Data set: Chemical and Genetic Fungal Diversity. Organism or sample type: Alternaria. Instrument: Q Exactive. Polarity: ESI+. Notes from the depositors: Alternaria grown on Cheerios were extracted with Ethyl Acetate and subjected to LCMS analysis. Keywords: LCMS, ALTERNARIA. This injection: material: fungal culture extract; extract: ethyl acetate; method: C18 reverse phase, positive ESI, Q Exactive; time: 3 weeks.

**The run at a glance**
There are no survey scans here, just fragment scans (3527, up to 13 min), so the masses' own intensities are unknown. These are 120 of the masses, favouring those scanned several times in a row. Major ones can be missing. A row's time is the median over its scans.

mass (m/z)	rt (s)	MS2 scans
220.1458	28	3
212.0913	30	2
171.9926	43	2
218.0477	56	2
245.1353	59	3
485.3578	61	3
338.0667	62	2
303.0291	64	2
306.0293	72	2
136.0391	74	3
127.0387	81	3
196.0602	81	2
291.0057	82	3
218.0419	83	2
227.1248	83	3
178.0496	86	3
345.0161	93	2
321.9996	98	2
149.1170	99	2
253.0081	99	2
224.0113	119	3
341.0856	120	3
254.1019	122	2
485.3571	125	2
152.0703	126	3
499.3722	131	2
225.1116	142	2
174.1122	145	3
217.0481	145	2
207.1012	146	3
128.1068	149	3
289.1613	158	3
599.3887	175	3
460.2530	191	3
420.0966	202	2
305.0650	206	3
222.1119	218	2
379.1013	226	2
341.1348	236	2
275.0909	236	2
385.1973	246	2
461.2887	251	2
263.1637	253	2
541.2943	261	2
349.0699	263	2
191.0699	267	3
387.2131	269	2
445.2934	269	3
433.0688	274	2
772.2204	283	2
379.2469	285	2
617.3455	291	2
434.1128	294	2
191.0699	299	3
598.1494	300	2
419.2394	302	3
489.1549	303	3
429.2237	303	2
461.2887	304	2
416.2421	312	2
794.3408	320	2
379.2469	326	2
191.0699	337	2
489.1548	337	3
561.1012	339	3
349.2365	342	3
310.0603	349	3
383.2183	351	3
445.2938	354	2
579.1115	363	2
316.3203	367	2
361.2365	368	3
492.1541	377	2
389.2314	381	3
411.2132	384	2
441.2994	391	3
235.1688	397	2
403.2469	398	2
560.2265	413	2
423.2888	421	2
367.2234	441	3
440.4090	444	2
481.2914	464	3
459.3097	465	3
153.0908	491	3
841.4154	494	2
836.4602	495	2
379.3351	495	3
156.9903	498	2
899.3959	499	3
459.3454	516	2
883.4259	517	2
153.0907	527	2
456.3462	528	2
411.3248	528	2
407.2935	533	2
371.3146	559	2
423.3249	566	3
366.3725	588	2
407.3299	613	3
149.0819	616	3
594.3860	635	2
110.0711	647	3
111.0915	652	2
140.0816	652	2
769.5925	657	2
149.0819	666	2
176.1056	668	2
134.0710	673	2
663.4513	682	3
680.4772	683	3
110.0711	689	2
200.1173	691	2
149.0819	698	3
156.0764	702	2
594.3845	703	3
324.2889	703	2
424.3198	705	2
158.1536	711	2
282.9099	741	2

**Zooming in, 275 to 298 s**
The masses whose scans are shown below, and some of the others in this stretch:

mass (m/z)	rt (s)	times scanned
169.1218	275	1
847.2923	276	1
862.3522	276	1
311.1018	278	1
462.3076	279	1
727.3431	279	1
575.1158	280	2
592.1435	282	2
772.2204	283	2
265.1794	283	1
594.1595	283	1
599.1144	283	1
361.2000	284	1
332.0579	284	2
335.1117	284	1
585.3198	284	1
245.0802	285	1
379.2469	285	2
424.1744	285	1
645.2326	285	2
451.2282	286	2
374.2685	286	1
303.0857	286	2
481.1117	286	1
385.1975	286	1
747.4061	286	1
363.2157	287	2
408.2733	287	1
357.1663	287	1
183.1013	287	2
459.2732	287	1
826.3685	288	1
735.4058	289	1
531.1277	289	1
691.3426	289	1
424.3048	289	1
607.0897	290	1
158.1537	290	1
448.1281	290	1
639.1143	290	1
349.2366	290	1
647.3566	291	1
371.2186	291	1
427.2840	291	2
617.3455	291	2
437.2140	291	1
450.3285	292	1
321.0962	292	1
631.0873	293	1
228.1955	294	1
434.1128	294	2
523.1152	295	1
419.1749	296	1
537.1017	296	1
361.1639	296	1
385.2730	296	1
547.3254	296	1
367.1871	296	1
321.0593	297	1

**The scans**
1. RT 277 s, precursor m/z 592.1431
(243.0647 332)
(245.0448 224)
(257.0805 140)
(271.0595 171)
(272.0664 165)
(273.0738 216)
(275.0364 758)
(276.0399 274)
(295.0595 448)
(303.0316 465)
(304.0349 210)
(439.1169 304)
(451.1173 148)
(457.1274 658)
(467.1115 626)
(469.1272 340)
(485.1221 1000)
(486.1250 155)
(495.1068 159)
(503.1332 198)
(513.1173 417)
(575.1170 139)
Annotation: Ion formula probably C30H26NO12+. (p = 0.76).
Peaks: 243.0647: C14H11O4+; 245.0448: C13H9O5+; 257.0805: C15H13O4+; 271.0595: C15H11O5+; 272.0664: C15H12O5+•; 295.0595: C17H11O5+; 439.1169: C27H19O6+; 451.1173: C28H19O6+; 457.1274: C27H21O7+; 467.1115: C28H19O7+; 469.1272: C28H21O7+; 485.1221: C28H21O8+; 495.1068: C29H19O8+; 503.1332: C28H23O9+; 513.1173: C29H21O9+; 575.1170: C30H23O12+

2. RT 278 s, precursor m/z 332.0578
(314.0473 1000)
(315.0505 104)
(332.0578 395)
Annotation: Ion formula probably C16H14NO5S+. (p = 0.51).
Possible structures for C16H13NO5S [M+H]+ (probability): Altenusinoide B, COc1cc(O)c(C(=O)O)c(-c2cc(O)c3ncsc3c2C)c1 (0.17); Altenusinoide A, COc1cc(O)c(C(=O)O)c(-c2c(C)cc(O)c3ncsc23)c1 (0.10); not listed (0.73)
Peaks: 314.0473: C16H12NO4S+; 332.0578: precursor

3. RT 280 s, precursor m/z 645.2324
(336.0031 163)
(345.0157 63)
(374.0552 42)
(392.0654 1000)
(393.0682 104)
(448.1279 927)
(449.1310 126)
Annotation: Ion formula probably C33H39O13+. The selected precursor is its M+2 isotope peak.

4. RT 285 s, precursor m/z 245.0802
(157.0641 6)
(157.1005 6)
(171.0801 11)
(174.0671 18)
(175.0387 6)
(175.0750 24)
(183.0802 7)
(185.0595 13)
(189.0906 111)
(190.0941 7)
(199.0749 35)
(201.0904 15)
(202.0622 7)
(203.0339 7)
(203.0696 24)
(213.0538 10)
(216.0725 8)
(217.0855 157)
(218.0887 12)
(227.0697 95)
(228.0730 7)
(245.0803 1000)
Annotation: Likely formula C14H12O4 ([M+H]+, ion C14H13O4+). (p = 0.88).
Peaks: 171.0801: C12H11O+; 174.0671: C11H10O2+•; 175.0750: C11H11O2+; 183.0802: C13H11O+; 185.0595: C12H9O2+; 189.0906: C12H13O2+; 199.0749: C13H11O2+; 201.0904: C13H13O2+; 203.0339: C11H7O4+; 203.0696: C12H11O3+; 213.0538: C13H9O3+; 217.0855: C13H13O3+; 227.0697: C14H11O3+; 245.0803: precursor

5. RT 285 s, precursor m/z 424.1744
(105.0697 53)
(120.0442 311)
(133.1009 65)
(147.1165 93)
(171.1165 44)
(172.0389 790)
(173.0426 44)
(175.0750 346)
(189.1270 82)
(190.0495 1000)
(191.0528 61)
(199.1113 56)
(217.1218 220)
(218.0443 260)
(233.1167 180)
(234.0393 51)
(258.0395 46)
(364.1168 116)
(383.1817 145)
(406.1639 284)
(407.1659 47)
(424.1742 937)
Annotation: Likely formula C24H25NO6 ([M+H]+, ion C24H26NO6+). (p = 0.89).
Peaks: 105.0697: C8H9+; 120.0442: C7H6NO+; 133.1009: C10H13+; 147.1165: C11H15+; 171.1165: C13H15+; 172.0389: C10H6NO2+; 175.0750: C11H11O2+; 189.1270: C13H17O+; 190.0495: C10H8NO3+; 199.1113: C14H15O+; 217.1218: C14H17O2+; 218.0443: C11H8NO4+; 233.1167: C14H17O3+; 234.0393: C11H8NO5+; 258.0395: C13H8NO5+; 364.1168: C21H18NO5+; 406.1639: C24H24NO5+; 424.1742: precursor

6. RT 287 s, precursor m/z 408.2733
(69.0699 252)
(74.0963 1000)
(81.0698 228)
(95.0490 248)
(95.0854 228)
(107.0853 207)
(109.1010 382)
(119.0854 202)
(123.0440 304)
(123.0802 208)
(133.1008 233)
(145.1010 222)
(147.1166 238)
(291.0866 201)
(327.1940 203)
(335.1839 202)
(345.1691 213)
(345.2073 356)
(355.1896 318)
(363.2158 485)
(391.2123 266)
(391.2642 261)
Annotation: Ion formula C23H38NO5+; adduct and structure open. (p = 0.97). Class: Prenol lipids.
Peaks: 69.0699: C5H9+; 81.0698: C6H9+; 95.0490: C6H7O+; 95.0854: C7H11+; 107.0853: C8H11+; 109.1010: C8H13+; 119.0854: C9H11+; 123.0440: C7H7O2+; 123.0802: C8H11O+; 133.1008: C10H13+; 145.1010: C11H13+; 147.1166: C11H15+; 327.1940: C21H27O3+; 335.1839: C19H27O5+; 363.2158: C21H31O5+

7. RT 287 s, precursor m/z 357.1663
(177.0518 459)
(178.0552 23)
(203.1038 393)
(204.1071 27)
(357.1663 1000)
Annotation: Likely formula C19H26O5 ([M+Na]+, ion C19H26NaO5+). (p = 0.92).
Peaks: 177.0518: C8H10NaO3+; 203.1038: C11H16NaO2+; 357.1663: precursor

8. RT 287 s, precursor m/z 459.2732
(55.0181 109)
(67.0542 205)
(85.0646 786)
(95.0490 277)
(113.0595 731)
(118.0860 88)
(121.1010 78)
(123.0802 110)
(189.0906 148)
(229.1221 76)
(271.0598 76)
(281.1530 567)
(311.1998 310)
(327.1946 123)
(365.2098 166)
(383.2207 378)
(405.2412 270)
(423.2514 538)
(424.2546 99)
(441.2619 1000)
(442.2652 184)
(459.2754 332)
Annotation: Ion formula C27H39O6+; adduct and structure open. (p = 1.00).
Peaks: 55.0181: C3H3O+; 67.0542: C5H7+; 85.0646: C5H9O+; 95.0490: C6H7O+; 113.0595: C6H9O2+; 121.1010: C9H13+; 123.0802: C8H11O+; 189.0906: C12H13O2+; 229.1221: C15H17O2+; 281.1530: C19H21O2+; 311.1998: C21H27O2+; 327.1946: C21H27O3+; 365.2098: C24H29O3+; 383.2207: C24H31O4+; 405.2412: C27H33O3+; 423.2514: C27H35O4+; 441.2619: C27H37O5+; 459.2754: precursor

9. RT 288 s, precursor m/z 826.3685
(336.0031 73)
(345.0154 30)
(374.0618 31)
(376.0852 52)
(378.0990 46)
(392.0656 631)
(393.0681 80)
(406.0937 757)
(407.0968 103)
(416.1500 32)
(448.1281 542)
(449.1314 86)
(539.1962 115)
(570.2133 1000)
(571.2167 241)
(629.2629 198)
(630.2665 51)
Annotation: Ion formula probably C36H60NO20+. This ion alone may not settle the call. (p = 0.54).
Peaks: 392.0656: C10H18NO15+; 448.1281: C14H26NO15+; 539.1962: C22H35O15+; 570.2133: C23H38O16+•; 629.2629: C26H45O17+

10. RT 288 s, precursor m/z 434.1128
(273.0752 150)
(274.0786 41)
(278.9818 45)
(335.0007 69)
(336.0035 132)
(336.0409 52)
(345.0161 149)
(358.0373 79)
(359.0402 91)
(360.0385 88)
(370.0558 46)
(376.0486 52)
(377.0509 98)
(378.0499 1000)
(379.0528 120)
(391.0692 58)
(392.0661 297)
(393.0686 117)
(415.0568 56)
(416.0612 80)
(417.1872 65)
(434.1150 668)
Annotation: Neutral losses: C3H6 to 392.0661, C4H8 to 378.0499.

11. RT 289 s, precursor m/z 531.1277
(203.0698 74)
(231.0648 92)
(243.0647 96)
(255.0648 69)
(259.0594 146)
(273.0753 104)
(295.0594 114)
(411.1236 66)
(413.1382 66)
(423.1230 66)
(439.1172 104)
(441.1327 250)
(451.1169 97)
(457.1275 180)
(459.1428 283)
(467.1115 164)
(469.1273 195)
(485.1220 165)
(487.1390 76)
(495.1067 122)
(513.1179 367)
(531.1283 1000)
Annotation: Likely formula C29H22O10 ([M+H]+, ion C29H23O10+). (p = 0.85).
Peaks: 203.0698: C12H11O3+; 231.0648: C13H11O4+; 243.0647: C14H11O4+; 255.0648: C15H11O4+; 259.0594: C14H11O5+; 273.0753: C15H13O5+; 295.0594: C17H11O5+; 413.1382: C26H21O5+; 423.1230: C27H19O5+; 439.1172: C27H19O6+; 441.1327: C27H21O6+; 451.1169: C28H19O6+; 457.1275: C27H21O7+; 459.1428: C27H23O7+; 467.1115: C28H19O7+; 469.1273: C28H21O7+; 485.1220: C28H21O8+; 487.1390: C28H23O8+; 495.1067: C29H19O8+; 513.1179: C29H21O9+; 531.1283: precursor

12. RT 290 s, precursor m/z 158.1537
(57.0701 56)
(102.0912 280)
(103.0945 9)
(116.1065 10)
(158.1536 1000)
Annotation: Likely formula C9H19NO ([M+H]+, ion C9H20NO+). (p = 0.98).
Peaks: 57.0701: C4H9+; 102.0912: C5H12NO+; 158.1536: precursor

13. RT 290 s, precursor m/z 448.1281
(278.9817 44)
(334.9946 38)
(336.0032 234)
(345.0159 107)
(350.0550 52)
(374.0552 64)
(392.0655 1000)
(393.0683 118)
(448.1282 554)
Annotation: Reads as metal adduct ion. (p = 0.50)

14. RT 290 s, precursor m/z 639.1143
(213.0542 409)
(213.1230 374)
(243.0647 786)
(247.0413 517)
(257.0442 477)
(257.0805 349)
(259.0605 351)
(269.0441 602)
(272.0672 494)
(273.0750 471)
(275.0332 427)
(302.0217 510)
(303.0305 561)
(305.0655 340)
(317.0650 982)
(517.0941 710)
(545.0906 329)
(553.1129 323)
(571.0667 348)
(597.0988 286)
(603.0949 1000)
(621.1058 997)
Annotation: Ion C25H31BrF3N2O9+; neutral C25H30BrF3N2O9, RDBE 10; structure open.
Peaks: 213.0542: C13H9O3+; 213.1230: C10H17N2O3+; 243.0647: C14H11O4+; 272.0672: C16H9F3N+; 273.0750: C15H13O5+; 545.0906: C22H27BrFN2O8+; 571.0667: C24H23BrF3N2O6+; 603.0949: C25H27BrF3N2O7+; 621.1058: C25H29BrF3N2O8+

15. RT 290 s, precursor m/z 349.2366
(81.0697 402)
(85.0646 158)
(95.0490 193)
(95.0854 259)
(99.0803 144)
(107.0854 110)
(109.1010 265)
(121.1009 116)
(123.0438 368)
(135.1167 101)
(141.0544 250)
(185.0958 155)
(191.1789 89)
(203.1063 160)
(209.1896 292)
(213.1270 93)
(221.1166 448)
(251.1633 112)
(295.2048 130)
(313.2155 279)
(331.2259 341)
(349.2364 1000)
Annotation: Likely formula C21H32O4 ([M+H]+, ion C21H33O4+). (p = 0.81). Class: Prenol lipids.
Peaks: 81.0697: C6H9+; 85.0646: C5H9O+; 95.0490: C6H7O+; 95.0854: C7H11+; 99.0803: C6H11O+; 107.0854: C8H11+; 109.1010: C8H13+; 121.1009: C9H13+; 123.0438: C7H7O2+; 135.1167: C10H15+; 141.0544: C7H9O3+; 185.0958: C13H13O+; 191.1789: C14H23+; 203.1063: C13H15O2+; 209.1896: C14H25O+; 221.1166: C13H17O3+; 251.1633: C15H23O3+; 295.2048: C21H27O+; 313.2155: C21H29O2+; 331.2259: C21H31O3+; 349.2364: precursor

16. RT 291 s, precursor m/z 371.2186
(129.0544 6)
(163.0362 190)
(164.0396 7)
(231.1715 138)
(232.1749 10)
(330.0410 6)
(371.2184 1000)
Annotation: Comes out with scan 15, and together they fit one molecule, C21H32O4, as [M+H]+ there and [M+Na]+ here. That would make the ion C21H32NaO4+.
Possible structures for C21H32O4 [M+Na]+ (probability): ACTG toxin B, CC(C)=CCC=C(C)C1CCC(C)(O)C1CC1=C(O)CCC(O)C1=O (0.04); CC(C)=CCCC(C)C1(O)CCC2(C)OC3=C(CC21)C(=O)C(O)CC3 (0.04); Tricycloalternarene I, CC(C)=CCCC(C)(O)C1CCC2(C)OC3=C(CC12)C(=O)C(O)CC3 (0.04); not listed (0.88)
Peaks: 163.0362: C7H8NaO3+; 231.1715: C14H24NaO+; 371.2184: precursor

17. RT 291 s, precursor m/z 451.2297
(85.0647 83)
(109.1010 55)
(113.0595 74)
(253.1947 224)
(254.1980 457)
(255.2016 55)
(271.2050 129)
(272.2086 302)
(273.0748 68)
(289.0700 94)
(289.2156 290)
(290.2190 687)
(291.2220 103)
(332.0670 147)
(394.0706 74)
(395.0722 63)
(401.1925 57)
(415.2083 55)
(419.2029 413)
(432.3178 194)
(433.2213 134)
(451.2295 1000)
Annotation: Ion formula probably C22H36NaO8+. A better scan would help confirm this.

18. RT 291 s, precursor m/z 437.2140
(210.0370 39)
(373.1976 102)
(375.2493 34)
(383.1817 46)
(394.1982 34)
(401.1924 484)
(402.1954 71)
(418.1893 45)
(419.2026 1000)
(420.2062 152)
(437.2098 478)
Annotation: Likely formula C21H34O8 ([M+Na]+, ion C21H34NaO8+). (p = 0.96).
Peaks: 373.1976: C20H30NaO5+; 419.2026: C21H32NaO7+; 437.2098: precursor

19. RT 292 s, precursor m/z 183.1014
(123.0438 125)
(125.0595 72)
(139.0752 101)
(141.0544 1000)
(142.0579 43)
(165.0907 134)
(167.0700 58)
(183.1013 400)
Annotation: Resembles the [M+H]+ spectrum of 2-Methyl-5-(prop-1-en-2-yl)cyclohex-3-enone (C=C(C)C1C=CC(C)C(=O)C1, m/z 151.1117); the precursor differs by +O2. Likely C10H14O3, observed as [M+H]+. Likely change: two more oxygens. The formula is firmer than the structure.
Peaks: 123.0438: C7H7O2+; 125.0595: C7H9O2+; 139.0752: C8H11O2+; 141.0544: C7H9O3+; 165.0907: C10H13O2+; 183.1013: precursor

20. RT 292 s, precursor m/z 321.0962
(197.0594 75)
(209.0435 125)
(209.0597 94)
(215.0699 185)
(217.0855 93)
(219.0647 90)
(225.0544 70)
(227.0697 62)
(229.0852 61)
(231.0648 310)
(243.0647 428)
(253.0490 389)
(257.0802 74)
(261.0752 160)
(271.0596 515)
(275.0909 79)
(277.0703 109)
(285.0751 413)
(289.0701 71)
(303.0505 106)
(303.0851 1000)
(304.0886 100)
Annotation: Likely formula C16H16O7 ([M+H]+, ion C16H17O7+). (p = 0.91).
Peaks: 197.0594: C13H9O2+; 209.0435: C10H9O5+; 209.0597: C14H9O2+; 215.0699: C13H11O3+; 217.0855: C13H13O3+; 219.0647: C12H11O4+; 225.0544: C14H9O3+; 227.0697: C14H11O3+; 229.0852: C14H13O3+; 231.0648: C13H11O4+; 243.0647: C14H11O4+; 253.0490: C15H9O4+; 257.0802: C15H13O4+; 261.0752: C14H13O5+; 271.0596: C15H11O5+; 275.0909: C15H15O5+; 277.0703: C14H13O6+; 285.0751: C16H13O5+; 289.0701: C15H13O6+; 303.0851: C16H15O6+

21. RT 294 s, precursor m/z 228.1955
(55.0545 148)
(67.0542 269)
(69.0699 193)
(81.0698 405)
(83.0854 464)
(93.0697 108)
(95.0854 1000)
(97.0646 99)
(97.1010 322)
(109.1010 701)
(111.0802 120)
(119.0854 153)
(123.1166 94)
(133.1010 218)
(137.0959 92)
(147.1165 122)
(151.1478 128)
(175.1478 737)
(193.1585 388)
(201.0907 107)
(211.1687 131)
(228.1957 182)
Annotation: Ion formula C13H26NO2+; adduct and structure open. (p = 1.00). Class: Fatty Acyls.
Peaks: 55.0545: C4H7+; 67.0542: C5H7+; 69.0699: C5H9+; 81.0698: C6H9+; 83.0854: C6H11+; 93.0697: C7H9+; 95.0854: C7H11+; 97.0646: C6H9O+; 97.1010: C7H13+; 109.1010: C8H13+; 111.0802: C7H11O+; 119.0854: C9H11+; 123.1166: C9H15+; 133.1010: C10H13+; 147.1165: C11H15+; 151.1478: C11H19+; 175.1478: C13H19+; 193.1585: C13H21O+; 211.1687: C13H23O2+; 228.1957: precursor

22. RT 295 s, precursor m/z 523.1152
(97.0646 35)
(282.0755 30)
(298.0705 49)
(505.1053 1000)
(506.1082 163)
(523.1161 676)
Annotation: Neutral losses: H2O to 505.1053. Formula candidates: C26H23N2O8S+ 0.45.

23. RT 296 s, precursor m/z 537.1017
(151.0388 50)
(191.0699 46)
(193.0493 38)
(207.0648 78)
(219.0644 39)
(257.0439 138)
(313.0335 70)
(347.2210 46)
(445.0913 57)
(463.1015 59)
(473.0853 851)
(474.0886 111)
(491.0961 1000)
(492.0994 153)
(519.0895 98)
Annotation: Likely formula C27H20O12 ([M+H]+, ion C27H21O12+). (p = 0.95).
Peaks: 151.0388: C8H7O3+; 191.0699: C11H11O3+; 207.0648: C11H11O4+; 257.0439: C14H9O5+; 313.0335: C16H9O7+; 445.0913: C25H17O8+; 463.1015: C25H19O9+; 473.0853: C26H17O9+; 491.0961: C26H19O10+; 519.0895: C27H19O11+

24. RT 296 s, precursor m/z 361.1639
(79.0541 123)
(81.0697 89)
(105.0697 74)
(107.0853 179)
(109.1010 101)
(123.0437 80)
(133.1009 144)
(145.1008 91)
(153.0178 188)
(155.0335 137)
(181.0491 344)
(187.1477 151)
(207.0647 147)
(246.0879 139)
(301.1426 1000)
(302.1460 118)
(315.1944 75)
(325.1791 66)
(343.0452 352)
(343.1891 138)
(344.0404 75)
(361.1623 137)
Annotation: Likely formula C20H24O6 ([M+H]+, ion C20H25O6+). (p = 0.92).
Peaks: 79.0541: C6H7+; 81.0697: C6H9+; 105.0697: C8H9+; 107.0853: C8H11+; 109.1010: C8H13+; 123.0437: C7H7O2+; 133.1009: C10H13+; 145.1008: C11H13+; 153.0178: C7H5O4+; 155.0335: C7H7O4+; 181.0491: C9H9O4+; 187.1477: C14H19+; 207.0647: C11H11O4+; 246.0879: C14H14O4+•; 301.1426: C18H21O4+; 361.1623: precursor

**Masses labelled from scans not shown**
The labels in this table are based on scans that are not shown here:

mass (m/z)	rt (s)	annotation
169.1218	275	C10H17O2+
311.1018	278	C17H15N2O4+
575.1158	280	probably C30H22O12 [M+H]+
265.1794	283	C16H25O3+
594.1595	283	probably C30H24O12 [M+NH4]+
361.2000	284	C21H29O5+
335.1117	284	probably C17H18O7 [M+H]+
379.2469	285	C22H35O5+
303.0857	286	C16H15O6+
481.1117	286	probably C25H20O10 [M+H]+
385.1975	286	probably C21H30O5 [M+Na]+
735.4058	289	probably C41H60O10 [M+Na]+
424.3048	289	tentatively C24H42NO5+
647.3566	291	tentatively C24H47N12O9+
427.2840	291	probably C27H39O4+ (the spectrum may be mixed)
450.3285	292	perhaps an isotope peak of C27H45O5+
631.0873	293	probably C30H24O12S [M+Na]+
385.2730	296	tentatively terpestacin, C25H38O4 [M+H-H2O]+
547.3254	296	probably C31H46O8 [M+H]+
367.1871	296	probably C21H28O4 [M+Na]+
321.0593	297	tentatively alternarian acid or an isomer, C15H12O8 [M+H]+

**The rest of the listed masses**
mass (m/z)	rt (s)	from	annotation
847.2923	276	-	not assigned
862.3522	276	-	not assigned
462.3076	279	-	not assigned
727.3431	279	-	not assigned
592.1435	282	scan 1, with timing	probably [M+NH4]+ of the molecule that gives 575.1158 (C30H22O12)
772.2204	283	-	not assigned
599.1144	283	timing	probably [M+Na]+ of the molecule that gives 594.1595 (C30H24O12)
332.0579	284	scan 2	tentatively C16H14NO5S+
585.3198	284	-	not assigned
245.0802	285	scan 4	probably C14H12O4 [M+H]+
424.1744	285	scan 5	probably C24H25NO6 [M+H]+
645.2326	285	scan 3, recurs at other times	perhaps an isotope peak of C33H39O13+ (perhaps background, or a peak's tail)
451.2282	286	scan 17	tentatively C22H36NaO8+
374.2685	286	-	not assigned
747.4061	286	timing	probably [2M+Na]+ of the molecule that gives 385.1975 (C21H30O5)
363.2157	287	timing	probably [M+H]+ of the molecule that gives 385.1975 (C21H30O5)
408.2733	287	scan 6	C23H38NO5+
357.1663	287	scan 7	probably C19H26O5 [M+Na]+
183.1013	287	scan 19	probably C10H14O3 [M+H]+
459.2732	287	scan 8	C27H39O6+
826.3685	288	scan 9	tentatively C36H60NO20+
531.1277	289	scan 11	probably C29H22O10 [M+H]+
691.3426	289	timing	probably [2M+Na]+ of the molecule that gives 357.1663 (C19H26O5)
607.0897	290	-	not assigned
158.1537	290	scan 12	probably C9H19NO [M+H]+
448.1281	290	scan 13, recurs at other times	probably a metal adduct ion (perhaps background, or a peak's tail)
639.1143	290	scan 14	C25H31BrF3N2O9+
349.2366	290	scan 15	probably C21H32O4 [M+H]+
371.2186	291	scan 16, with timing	probably [M+Na]+ of the molecule that gives 349.2366 (C21H32O4)
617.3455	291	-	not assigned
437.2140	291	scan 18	probably C21H34O8 [M+Na]+
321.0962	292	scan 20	probably C16H16O7 [M+H]+
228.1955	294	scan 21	C13H26NO2+
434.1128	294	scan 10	not assigned
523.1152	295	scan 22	not assigned
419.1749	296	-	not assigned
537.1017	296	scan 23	probably C27H20O12 [M+H]+
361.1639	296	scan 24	probably C20H24O6 [M+H]+

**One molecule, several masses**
- At 280 s, 2 masses probably come from one molecule, C30H22O12: 575.1158 [M+H]+ and 592.1435 [M+NH4]+.
- At 283 s, 2 masses probably come from one molecule, C30H24O12: 594.1595 [M+NH4]+ and 599.1144 [M+Na]+.
- At 286 s, 3 masses probably come from one molecule, C21H30O5: 385.1975 [M+Na]+, 363.2157 [M+H]+ and 747.4061 [2M+Na]+.
- At 287 s, 2 masses probably come from one molecule, C19H26O5: 357.1663 [M+Na]+ and 691.3426 [2M+Na]+.
- At 290 s, 2 masses probably come from one molecule, C21H32O4: 349.2366 [M+H]+ and 371.2186 [M+Na]+.